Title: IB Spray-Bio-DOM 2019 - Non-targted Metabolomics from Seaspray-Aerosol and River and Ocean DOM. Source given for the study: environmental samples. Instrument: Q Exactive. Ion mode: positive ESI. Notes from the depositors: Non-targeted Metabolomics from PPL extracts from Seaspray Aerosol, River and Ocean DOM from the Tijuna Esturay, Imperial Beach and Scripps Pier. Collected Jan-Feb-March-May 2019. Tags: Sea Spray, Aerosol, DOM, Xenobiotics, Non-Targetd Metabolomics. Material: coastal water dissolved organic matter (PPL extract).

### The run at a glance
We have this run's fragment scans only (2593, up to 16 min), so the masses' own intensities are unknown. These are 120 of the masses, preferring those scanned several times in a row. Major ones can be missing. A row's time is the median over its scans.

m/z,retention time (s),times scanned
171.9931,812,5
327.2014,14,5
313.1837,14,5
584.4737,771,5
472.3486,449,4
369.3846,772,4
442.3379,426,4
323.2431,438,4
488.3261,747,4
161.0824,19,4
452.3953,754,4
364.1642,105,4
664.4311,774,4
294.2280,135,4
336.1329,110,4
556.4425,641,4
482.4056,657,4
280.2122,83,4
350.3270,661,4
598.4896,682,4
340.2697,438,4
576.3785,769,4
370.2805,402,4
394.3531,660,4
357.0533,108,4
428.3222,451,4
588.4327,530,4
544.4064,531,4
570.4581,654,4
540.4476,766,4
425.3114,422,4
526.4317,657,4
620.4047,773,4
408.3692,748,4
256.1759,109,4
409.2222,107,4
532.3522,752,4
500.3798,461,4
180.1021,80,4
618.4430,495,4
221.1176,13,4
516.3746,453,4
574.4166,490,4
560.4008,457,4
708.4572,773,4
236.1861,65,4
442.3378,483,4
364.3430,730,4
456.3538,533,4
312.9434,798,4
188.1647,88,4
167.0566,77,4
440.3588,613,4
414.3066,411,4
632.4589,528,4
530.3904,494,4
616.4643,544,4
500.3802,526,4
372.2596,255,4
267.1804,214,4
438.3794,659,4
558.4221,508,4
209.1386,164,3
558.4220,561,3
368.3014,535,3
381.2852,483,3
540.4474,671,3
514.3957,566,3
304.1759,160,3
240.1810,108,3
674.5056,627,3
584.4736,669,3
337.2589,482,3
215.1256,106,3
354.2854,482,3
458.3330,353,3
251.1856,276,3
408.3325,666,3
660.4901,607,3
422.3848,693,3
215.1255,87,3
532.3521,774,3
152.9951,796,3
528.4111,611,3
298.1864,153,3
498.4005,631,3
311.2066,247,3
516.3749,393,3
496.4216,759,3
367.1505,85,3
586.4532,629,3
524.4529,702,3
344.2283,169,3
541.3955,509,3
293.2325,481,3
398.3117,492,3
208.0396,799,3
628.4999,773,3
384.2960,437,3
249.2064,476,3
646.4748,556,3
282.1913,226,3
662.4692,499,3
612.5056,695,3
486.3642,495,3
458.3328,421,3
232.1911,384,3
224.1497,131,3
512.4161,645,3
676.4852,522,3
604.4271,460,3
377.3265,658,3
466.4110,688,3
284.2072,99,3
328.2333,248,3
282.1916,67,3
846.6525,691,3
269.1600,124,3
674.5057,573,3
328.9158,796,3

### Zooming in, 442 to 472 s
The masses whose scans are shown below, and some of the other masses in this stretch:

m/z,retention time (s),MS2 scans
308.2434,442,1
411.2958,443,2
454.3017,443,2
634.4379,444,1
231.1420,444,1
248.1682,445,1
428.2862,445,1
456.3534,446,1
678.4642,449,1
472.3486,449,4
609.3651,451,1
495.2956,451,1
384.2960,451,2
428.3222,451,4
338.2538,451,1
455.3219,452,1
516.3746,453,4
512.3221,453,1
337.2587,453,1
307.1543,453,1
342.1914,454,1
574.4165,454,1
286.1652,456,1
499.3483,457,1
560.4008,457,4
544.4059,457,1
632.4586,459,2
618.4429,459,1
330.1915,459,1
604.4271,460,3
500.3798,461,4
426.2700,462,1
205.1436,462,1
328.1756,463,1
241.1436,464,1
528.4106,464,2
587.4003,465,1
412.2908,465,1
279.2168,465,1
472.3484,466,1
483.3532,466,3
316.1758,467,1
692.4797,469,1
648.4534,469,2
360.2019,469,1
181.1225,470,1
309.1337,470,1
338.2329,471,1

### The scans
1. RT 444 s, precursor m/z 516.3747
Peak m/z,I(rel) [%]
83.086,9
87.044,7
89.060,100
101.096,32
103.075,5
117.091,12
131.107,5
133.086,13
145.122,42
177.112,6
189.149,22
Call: C24H54NO10+; most likely C24H50O10 as [M+NH4]+. No structure assigned. Confidence 0.99. Class: Organooxygen compounds.
Fragment ions: m/z 83.086 C6H11+; m/z 87.044 C4H7O2+; m/z 89.060 C4H9O2+; m/z 101.096 C6H13O+; m/z 103.075 C5H11O2+; m/z 117.091 C6H13O2+; m/z 131.107 C7H15O2+; m/z 145.122 C8H17O2+; m/z 177.112 C8H17O4+; m/z 189.149 C10H21O3+
Structure candidates for C24H50O10 [M+NH4]+, most likely first: CCCCOCCOCCOCCOCCOCCOCCOCCOCCOCCOCC (0.22); other (0.78)

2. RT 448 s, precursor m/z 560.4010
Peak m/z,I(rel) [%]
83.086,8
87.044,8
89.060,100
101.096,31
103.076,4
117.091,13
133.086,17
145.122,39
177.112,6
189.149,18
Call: Best ion formula, uncertain: C26H58NO11+. Confidence 0.51.
Fragment ions: m/z 83.086 C6H11+; m/z 87.044 C4H7O2+; m/z 89.060 C4H9O2+; m/z 101.096 C6H13O+; m/z 103.076 C5H11O2+; m/z 117.091 C6H13O2+; m/z 145.122 C8H17O2+; m/z 177.112 C8H17O4+; m/z 189.149 C10H21O3+

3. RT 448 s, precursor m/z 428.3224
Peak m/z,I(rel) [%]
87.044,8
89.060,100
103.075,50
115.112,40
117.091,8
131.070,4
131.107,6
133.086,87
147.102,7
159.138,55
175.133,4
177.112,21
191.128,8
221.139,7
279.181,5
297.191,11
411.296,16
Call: C20H46NO8+; most likely C20H42O8 as [M+NH4]+. No structure assigned. Confidence 0.99. Class: Organooxygen compounds.
Fragment ions: m/z 87.044 C4H7O2+; m/z 89.060 C4H9O2+; m/z 103.075 C5H11O2+; m/z 115.112 C7H15O+; m/z 117.091 C6H13O2+; m/z 131.070 C6H11O3+; m/z 131.107 C7H15O2+; m/z 147.102 C7H15O3+; m/z 159.138 C9H19O2+; m/z 175.133 C9H19O3+; m/z 177.112 C8H17O4+; m/z 191.128 C9H19O4+; m/z 221.139 C10H21O5+; m/z 297.191 C13H29O7+; m/z 411.296 C20H43O8+
Structure candidates for C20H42O8 [M+NH4]+, most likely first: CCC(C)COCCOCCOCCOCCOCCOCCOCCOC (0.07); CCCCCOCCOCCOCCOCCOCCOCCOCCOC (0.06); other (0.87)

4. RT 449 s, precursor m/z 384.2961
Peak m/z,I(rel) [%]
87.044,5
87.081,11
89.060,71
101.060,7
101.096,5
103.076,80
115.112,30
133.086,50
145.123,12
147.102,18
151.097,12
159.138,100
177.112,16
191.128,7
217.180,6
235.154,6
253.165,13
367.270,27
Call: C18H42NO7+; most likely C18H38O7 as [M+NH4]+. No structure assigned. Confidence 0.99. Class: Organooxygen compounds.
Fragment ions: m/z 87.044 C4H7O2+; m/z 87.081 C5H11O+; m/z 89.060 C4H9O2+; m/z 101.060 C5H9O2+; m/z 101.096 C6H13O+; m/z 103.076 C5H11O2+; m/z 115.112 C7H15O+; m/z 145.123 C8H17O2+; m/z 147.102 C7H15O3+; m/z 151.097 C6H15O4+; m/z 159.138 C9H19O2+; m/z 177.112 C8H17O4+; m/z 191.128 C9H19O4+; m/z 253.165 C11H25O6+; m/z 367.270 C18H39O7+

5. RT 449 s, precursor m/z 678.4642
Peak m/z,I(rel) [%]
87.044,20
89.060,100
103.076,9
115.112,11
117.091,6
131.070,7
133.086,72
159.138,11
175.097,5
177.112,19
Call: Fragments with one fitting formula: 159.138 C9H19O2+, 131.070 C6H11O3+, 117.091 C6H13O2+, 115.112 C7H15O+, 103.076 C5H11O2+, 89.060 C4H9O2+, 87.044 C4H7O2+. Commonly read as 89.060 (polyethylene glycol unit), though other structures fit. No formula scored well. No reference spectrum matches.

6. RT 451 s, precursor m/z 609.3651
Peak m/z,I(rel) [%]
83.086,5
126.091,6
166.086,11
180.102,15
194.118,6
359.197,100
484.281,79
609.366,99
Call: C34H49N4O6+; most likely C34H48N4O6 as [M+H]+. No structure assigned. Confidence 0.73.
Fragment ions: m/z 83.086 C6H11+; m/z 126.091 C7H12NO+; m/z 166.086 C9H12NO2+; m/z 180.102 C10H14NO2+; m/z 194.118 C11H16NO2+; m/z 359.197 C20H27N2O4+; m/z 484.281 C27H38N3O5+; m/z 609.366 precursor
Structure candidates for C34H48N4O6 [M+H]+, most likely first: CCC1C(=O)NC(C(C)C2=NC(=Cc3[nH]c(CC4NC(=O)C(C)C4CC)c(C)c3CCC(=O)O)C(CCC(=O)O)=C2C)C1C (0.16); CCC1=C(C)C(Cc2[nH]c(CC3N=C(CC4NC(=O)C(C)C4CC)C(C)=C3CCC(=O)O)c(CCC(=O)OC)c2C)NC1=O (in silico) (0.04); other (0.80)

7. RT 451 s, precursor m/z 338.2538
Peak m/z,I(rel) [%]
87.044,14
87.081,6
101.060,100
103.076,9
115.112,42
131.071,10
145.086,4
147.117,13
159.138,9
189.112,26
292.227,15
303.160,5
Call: Tentative formulas, best first: C16H36NO6+ 0.62. If right, neutral C16H32O6, [M+NH4]+. If C16H36NO6+: fragments: 159.138 C9H19O2+, 147.117 C11H15+, 145.086 C7H13O3+, 131.071 C6H11O3+, 115.112 C7H15O+, 103.076 C5H11O2+, 101.060 C5H9O2+, 87.081 C5H11O+, 87.044 C4H7O2+. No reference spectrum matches.

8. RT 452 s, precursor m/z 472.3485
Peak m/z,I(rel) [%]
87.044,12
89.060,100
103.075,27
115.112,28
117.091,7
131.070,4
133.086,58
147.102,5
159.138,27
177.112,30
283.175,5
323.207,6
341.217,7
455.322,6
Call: C22H50NO9+; most likely C22H46O9 as [M+NH4]+. No structure assigned. Confidence 0.98. Class: Organooxygen compounds.
Fragment ions: m/z 87.044 C4H7O2+; m/z 89.060 C4H9O2+; m/z 103.075 C5H11O2+; m/z 115.112 C7H15O+; m/z 117.091 C6H13O2+; m/z 131.070 C6H11O3+; m/z 147.102 C7H15O3+; m/z 159.138 C9H19O2+; m/z 177.112 C8H17O4+; m/z 283.175 C12H27O7+; m/z 341.217 C15H33O8+; m/z 455.322 C22H47O9+

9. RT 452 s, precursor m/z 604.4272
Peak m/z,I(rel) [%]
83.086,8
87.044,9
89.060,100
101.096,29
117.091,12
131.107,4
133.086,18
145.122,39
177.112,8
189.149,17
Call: C28H62NO12+; most likely C28H58O12 as [M+NH4]+. No structure assigned. Confidence 0.99. Class: Organooxygen compounds.
Fragment ions: m/z 83.086 C6H11+; m/z 87.044 C4H7O2+; m/z 89.060 C4H9O2+; m/z 101.096 C6H13O+; m/z 117.091 C6H13O2+; m/z 131.107 C7H15O2+; m/z 145.122 C8H17O2+; m/z 177.112 C8H17O4+; m/z 189.149 C10H21O3+

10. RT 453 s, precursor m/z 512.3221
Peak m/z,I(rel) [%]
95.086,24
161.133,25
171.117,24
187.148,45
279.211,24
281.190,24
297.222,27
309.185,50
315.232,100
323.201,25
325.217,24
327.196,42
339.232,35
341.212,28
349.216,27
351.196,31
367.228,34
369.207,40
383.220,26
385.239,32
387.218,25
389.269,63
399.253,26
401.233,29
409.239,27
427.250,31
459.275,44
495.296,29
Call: Best ion formula, uncertain: C27H46NO8+. Confidence 0.87.
Fragment ions: m/z 95.086 C7H11+; m/z 161.133 C12H17+; m/z 171.117 C13H15+; m/z 187.148 C14H19+; m/z 279.211 C21H27+; m/z 281.190 C20H25O+; m/z 315.232 C21H31O2+; m/z 349.216 C24H29O2+; m/z 367.228 C24H31O3+; m/z 389.269 C24H37O4+; m/z 399.253 C25H35O4+; m/z 401.233 C24H33O5+; m/z 409.239 C26H33O4+; m/z 427.250 C26H35O5+; m/z 459.275 C27H39O6+; m/z 495.296 C27H43O8+

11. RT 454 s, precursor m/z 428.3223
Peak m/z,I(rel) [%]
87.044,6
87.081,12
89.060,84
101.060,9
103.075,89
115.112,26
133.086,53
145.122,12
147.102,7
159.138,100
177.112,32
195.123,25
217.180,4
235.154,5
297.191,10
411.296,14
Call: C20H46NO8+; most likely C20H42O8 as [M+NH4]+. No structure assigned. Confidence 0.99. Class: Organooxygen compounds.
Fragment ions: m/z 87.044 C4H7O2+; m/z 87.081 C5H11O+; m/z 89.060 C4H9O2+; m/z 101.060 C5H9O2+; m/z 103.075 C5H11O2+; m/z 115.112 C7H15O+; m/z 145.122 C8H17O2+; m/z 147.102 C7H15O3+; m/z 159.138 C9H19O2+; m/z 177.112 C8H17O4+; m/z 195.123 C8H19O5+; m/z 217.180 C12H25O3+; m/z 235.154 C11H23O5+; m/z 297.191 C13H29O7+; m/z 411.296 C20H43O8+
Structure candidates for C20H42O8 [M+NH4]+, most likely first: CCC(C)COCCOCCOCCOCCOCCOCCOCCOC (0.07); CCCCCOCCOCCOCCOCCOCCOCCOCCOC (0.06); other (0.87)

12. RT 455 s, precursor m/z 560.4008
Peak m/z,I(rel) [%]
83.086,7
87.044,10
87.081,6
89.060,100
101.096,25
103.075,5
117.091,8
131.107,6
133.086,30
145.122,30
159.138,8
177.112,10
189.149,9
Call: Best ion formula, uncertain: C26H58NO11+. Confidence 0.51.
Fragment ions: m/z 83.086 C6H11+; m/z 87.044 C4H7O2+; m/z 87.081 C5H11O+; m/z 89.060 C4H9O2+; m/z 101.096 C6H13O+; m/z 103.075 C5H11O2+; m/z 117.091 C6H13O2+; m/z 131.107 C7H15O2+; m/z 145.122 C8H17O2+; m/z 159.138 C9H19O2+; m/z 177.112 C8H17O4+; m/z 189.149 C10H21O3+

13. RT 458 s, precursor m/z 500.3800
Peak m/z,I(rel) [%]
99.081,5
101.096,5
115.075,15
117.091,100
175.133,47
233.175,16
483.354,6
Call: [M+NH4]+ of C24H50O9, probably PPG (8), CC(O)COC(C)COC(C)COC(C)COC(C)COC(C)COC(C)COC(C)CO. Confidence 0.77. Class: Organooxygen compounds.
Fragment ions: m/z 99.081 C6H11O+; m/z 101.096 C6H13O+; m/z 115.075 C6H11O2+; m/z 117.091 C6H13O2+; m/z 175.133 C9H19O3+; m/z 233.175 C12H25O4+; m/z 483.354 C24H51O9+
Structure candidates for C24H50O9 [M+NH4]+, most likely first: PPG (8), CC(O)COC(C)COC(C)COC(C)COC(C)COC(C)COC(C)COC(C)CO (0.77); OCCCOCCCOCCCOCCCOCCCOCCCOCCCOCCCO (0.05); CC(O)COC(C)COC(C)COC(C)COCC(C)OCC(C)OCC(C)OCC(C)O (0.04); other (0.14)

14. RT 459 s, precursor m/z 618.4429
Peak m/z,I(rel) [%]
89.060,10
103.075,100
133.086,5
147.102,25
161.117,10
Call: C29H64NO12+; most likely C29H60O12 as [M+NH4]+. No structure assigned. Confidence 0.77.
Fragment ions: m/z 89.060 C4H9O2+; m/z 103.075 C5H11O2+; m/z 147.102 C7H15O3+; m/z 161.117 C8H17O3+

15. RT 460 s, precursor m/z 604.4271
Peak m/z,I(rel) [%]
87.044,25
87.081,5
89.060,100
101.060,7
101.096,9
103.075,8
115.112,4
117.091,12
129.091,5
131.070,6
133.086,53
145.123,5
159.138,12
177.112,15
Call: C28H62NO12+; most likely C28H58O12 as [M+NH4]+. No structure assigned. Confidence 0.89. Class: Organooxygen compounds.
Fragment ions: m/z 87.044 C4H7O2+; m/z 87.081 C5H11O+; m/z 89.060 C4H9O2+; m/z 101.060 C5H9O2+; m/z 101.096 C6H13O+; m/z 103.075 C5H11O2+; m/z 115.112 C7H15O+; m/z 117.091 C6H13O2+; m/z 129.091 C7H13O2+; m/z 131.070 C6H11O3+; m/z 145.123 C8H17O2+; m/z 159.138 C9H19O2+; m/z 177.112 C8H17O4+
Structure candidates for C28H58O12 [M+NH4]+, most likely first: CC(CO)OCC(C)OCC(C)OCC(C)OCC(C)OCC(C)OCCOCCOCCOCCOCCO (in silico) (0.09); CC(O)COC(C)COC(C)COC(C)COC(C)COC(C)COCCOCCOCCOCCOCCO (in silico) (0.04); other (0.87)

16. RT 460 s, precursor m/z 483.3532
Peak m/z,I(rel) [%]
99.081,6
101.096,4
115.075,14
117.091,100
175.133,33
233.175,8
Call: Tentatively PPG (8), CC(O)COC(C)COC(C)COC(C)COC(C)COC(C)COC(C)COC(C)CO (C24H50O9, [M+H]+). Confidence 0.63. Class: Organooxygen compounds.
Fragment ions: m/z 99.081 C6H11O+; m/z 101.096 C6H13O+; m/z 115.075 C6H11O2+; m/z 117.091 C6H13O2+; m/z 175.133 C9H19O3+; m/z 233.175 C12H25O4+
Structure candidates for C24H50O9 [M+H]+, most likely first: PPG (8), CC(O)COC(C)COC(C)COC(C)COC(C)COC(C)COC(C)COC(C)CO (0.63); CC(O)COC(C)COC(C)COC(C)COCC(C)OCC(C)OCC(C)OCC(C)O (0.06); OCCCOCCCOCCCOCCCOCCCOCCCOCCCOCCCO (0.06); other (0.25)

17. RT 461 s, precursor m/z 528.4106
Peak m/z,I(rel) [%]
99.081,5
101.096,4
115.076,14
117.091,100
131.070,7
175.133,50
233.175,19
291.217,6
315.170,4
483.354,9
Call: C26H58NO9+; most likely C26H54O9 as [M+NH4]+. No structure assigned. Confidence 0.87. Class: Organooxygen compounds.
Fragment ions: m/z 99.081 C6H11O+; m/z 101.096 C6H13O+; m/z 115.076 C6H11O2+; m/z 117.091 C6H13O2+; m/z 131.070 C6H11O3+; m/z 175.133 C9H19O3+; m/z 233.175 C12H25O4+; m/z 483.354 C24H51O9+
Structure candidates for C26H54O9 [M+NH4]+, most likely first: CCOCC(C)OCC(C)OCC(C)OCC(C)OCC(C)OCC(C)OCC(C)OCC(C)O (0.24); CCOC(C)COC(C)COC(C)COC(C)COC(C)COC(C)COC(C)COC(C)CO (0.15); other (0.61)

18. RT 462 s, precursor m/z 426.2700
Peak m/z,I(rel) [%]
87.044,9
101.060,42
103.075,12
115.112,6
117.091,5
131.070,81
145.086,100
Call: C19H40NO9+; most likely C19H36O9 as [M+NH4]+. No structure assigned. Confidence 0.85.
Fragment ions: m/z 87.044 C4H7O2+; m/z 101.060 C5H9O2+; m/z 103.075 C5H11O2+; m/z 115.112 C7H15O+; m/z 117.091 C6H13O2+; m/z 131.070 C6H11O3+; m/z 145.086 C7H13O3+

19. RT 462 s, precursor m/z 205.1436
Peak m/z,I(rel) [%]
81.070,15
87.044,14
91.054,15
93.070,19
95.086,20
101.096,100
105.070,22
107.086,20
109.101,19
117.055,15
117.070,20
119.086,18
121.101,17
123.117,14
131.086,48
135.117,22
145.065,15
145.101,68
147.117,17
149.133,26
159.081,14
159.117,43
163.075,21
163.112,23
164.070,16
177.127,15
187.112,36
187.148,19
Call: C10H21O4+; most likely C10H20O4 as [M+H]+. No structure assigned.

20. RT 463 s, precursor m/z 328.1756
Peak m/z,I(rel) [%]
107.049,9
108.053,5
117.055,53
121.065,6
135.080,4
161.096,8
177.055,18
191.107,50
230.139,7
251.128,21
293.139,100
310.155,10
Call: C16H26NO6+; most likely C16H22O6 as [M+NH4]+. No structure assigned. Confidence 0.86.
Fragment ions: m/z 107.049 C7H7O+; m/z 117.055 C5H9O3+; m/z 121.065 C8H9O+; m/z 135.080 C9H11O+; m/z 161.096 C11H13O+; m/z 177.055 C10H9O3+; m/z 191.107 C12H15O2+; m/z 230.139 C11H20NO4+; m/z 251.128 C14H19O4+; m/z 293.139 C16H21O5+

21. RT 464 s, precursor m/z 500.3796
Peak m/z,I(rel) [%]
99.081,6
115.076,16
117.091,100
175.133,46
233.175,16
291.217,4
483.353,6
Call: [M+NH4]+ of C24H50O9, probably PPG (8), CC(O)COC(C)COC(C)COC(C)COC(C)COC(C)COC(C)COC(C)CO. Confidence 0.77. Class: Organooxygen compounds.
Fragment ions: m/z 99.081 C6H11O+; m/z 115.076 C6H11O2+; m/z 117.091 C6H13O2+; m/z 175.133 C9H19O3+; m/z 233.175 C12H25O4+; m/z 483.353 C24H51O9+
Structure candidates for C24H50O9 [M+NH4]+, most likely first: PPG (8), CC(O)COC(C)COC(C)COC(C)COC(C)COC(C)COC(C)COC(C)CO (0.77); OCCCOCCCOCCCOCCCOCCCOCCCOCCCOCCCO (0.05); CC(O)COC(C)COC(C)COC(C)COCC(C)OCC(C)OCC(C)OCC(C)O (0.04); other (0.14)

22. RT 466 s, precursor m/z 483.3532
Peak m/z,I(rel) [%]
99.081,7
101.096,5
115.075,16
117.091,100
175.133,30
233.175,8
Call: Tentatively PPG (8), CC(O)COC(C)COC(C)COC(C)COC(C)COC(C)COC(C)COC(C)CO (C24H50O9, [M+H]+). Confidence 0.63. Class: Organooxygen compounds.
Fragment ions: m/z 99.081 C6H11O+; m/z 101.096 C6H13O+; m/z 115.075 C6H11O2+; m/z 117.091 C6H13O2+; m/z 175.133 C9H19O3+; m/z 233.175 C12H25O4+
Structure candidates for C24H50O9 [M+H]+, most likely first: PPG (8), CC(O)COC(C)COC(C)COC(C)COC(C)COC(C)COC(C)COC(C)CO (0.63); CC(O)COC(C)COC(C)COC(C)COCC(C)OCC(C)OCC(C)OCC(C)O (0.06); OCCCOCCCOCCCOCCCOCCCOCCCOCCCOCCCO (0.06); other (0.25)

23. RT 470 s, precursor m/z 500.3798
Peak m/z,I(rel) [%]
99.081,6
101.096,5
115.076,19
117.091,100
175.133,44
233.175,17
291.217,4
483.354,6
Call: [M+NH4]+ of C24H50O9, probably PPG (8), CC(O)COC(C)COC(C)COC(C)COC(C)COC(C)COC(C)COC(C)CO. Confidence 0.77. Class: Organooxygen compounds.
Fragment ions: m/z 99.081 C6H11O+; m/z 101.096 C6H13O+; m/z 115.076 C6H11O2+; m/z 117.091 C6H13O2+; m/z 175.133 C9H19O3+; m/z 233.175 C12H25O4+; m/z 483.354 C24H51O9+
Structure candidates for C24H50O9 [M+NH4]+, most likely first: PPG (8), CC(O)COC(C)COC(C)COC(C)COC(C)COC(C)COC(C)COC(C)CO (0.77); OCCCOCCCOCCCOCCCOCCCOCCCOCCCOCCCO (0.05); CC(O)COC(C)COC(C)COC(C)COCC(C)OCC(C)OCC(C)OCC(C)O (0.04); other (0.14)

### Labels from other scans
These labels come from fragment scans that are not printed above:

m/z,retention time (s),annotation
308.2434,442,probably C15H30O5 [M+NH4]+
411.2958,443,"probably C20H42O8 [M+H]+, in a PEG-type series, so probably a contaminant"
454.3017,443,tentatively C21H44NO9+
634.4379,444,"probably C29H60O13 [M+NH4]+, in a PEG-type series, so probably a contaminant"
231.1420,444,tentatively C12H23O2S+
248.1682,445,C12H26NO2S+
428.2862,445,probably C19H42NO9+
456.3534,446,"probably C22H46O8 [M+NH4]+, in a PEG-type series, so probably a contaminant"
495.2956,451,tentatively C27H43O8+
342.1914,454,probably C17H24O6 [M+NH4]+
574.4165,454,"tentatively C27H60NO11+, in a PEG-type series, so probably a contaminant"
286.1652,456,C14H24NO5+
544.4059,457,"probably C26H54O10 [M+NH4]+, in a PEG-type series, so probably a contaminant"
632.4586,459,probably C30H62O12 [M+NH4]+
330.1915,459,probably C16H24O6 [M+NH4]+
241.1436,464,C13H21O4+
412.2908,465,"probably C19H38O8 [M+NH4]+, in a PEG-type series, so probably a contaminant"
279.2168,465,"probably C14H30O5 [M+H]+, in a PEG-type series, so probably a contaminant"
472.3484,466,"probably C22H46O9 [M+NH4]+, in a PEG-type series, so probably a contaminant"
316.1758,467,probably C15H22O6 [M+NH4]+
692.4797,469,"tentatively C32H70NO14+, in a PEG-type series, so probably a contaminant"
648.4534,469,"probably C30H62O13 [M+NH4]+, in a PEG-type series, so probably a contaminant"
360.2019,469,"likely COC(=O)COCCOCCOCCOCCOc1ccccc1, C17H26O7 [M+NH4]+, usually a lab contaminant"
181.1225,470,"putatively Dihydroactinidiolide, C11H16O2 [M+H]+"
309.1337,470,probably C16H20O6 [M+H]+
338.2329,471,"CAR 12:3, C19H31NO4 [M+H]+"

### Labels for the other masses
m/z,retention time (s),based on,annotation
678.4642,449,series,"probably an ethoxylated polymer, in a series 44.026 Da apart in neutral mass"
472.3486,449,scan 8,"probably C22H46O9 [M+NH4]+, in a PEG-type series, so probably a contaminant"
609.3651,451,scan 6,probably C34H48N4O6 [M+H]+
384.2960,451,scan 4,"probably C18H38O7 [M+NH4]+, in a PEG-type series, so probably a contaminant"
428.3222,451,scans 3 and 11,"probably C20H42O8 [M+NH4]+, in a PEG-type series, so probably a contaminant"
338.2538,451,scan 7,unlabelled
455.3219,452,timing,"probably [M+H]+ of the molecule that gives 472.3486 (C22H46O9), in a PEG-type series, so probably a contaminant"
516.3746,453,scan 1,"probably C24H50O10 [M+NH4]+, in a PEG-type series, so probably a contaminant"
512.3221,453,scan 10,tentatively C27H46NO8+
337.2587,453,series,"probably an ethoxylated polymer, in a series 44.026 Da apart in neutral mass"
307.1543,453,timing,probably [M+H-H2O]+ of the molecule that gives 342.1914 (C17H24O6)
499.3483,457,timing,"probably [M+H]+ of the molecule that gives 516.3746 (C24H50O10), in a PEG-type series, so probably a contaminant"
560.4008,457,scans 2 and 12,"tentatively C26H58NO11+, in a PEG-type series, so probably a contaminant"
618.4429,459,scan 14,"probably C29H60O12 [M+NH4]+, in a PEG-type series, so probably a contaminant"
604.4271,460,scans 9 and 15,"probably C28H58O12 [M+NH4]+, in a PEG-type series, so probably a contaminant"
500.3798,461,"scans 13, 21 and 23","likely PPG (8), C24H50O9 [M+NH4]+, usually a lab contaminant"
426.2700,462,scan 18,probably C19H36O9 [M+NH4]+
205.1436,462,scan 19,probably C10H20O4 [M+H]+
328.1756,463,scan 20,probably C16H22O6 [M+NH4]+
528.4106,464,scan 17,probably C26H54O9 [M+NH4]+
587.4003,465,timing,"probably [M+H]+ of the molecule that gives 604.4271 (C28H58O12), in a PEG-type series, so probably a contaminant"
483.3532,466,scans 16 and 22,"tentatively PPG (8), C24H50O9 [M+H]+, usually a lab contaminant"

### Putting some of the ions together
- At 449 s, 2 masses probably come from one molecule, C22H46O9, in a PEG-type series, so probably a contaminant: 472.3486 [M+NH4]+ and 455.3219 [M+H]+.
- At 453 s, 2 masses probably come from one molecule, C24H50O10, in a PEG-type series, so probably a contaminant: 516.3746 [M+NH4]+ and 499.3483 [M+H]+.
- At 454 s, 2 masses probably come from one molecule, C17H24O6: 342.1914 [M+NH4]+ and 307.1543 [M+H-H2O]+.
- At 460 s, 2 masses probably come from one molecule, C28H58O12, in a PEG-type series, so probably a contaminant: 604.4271 [M+NH4]+ and 587.4003 [M+H]+.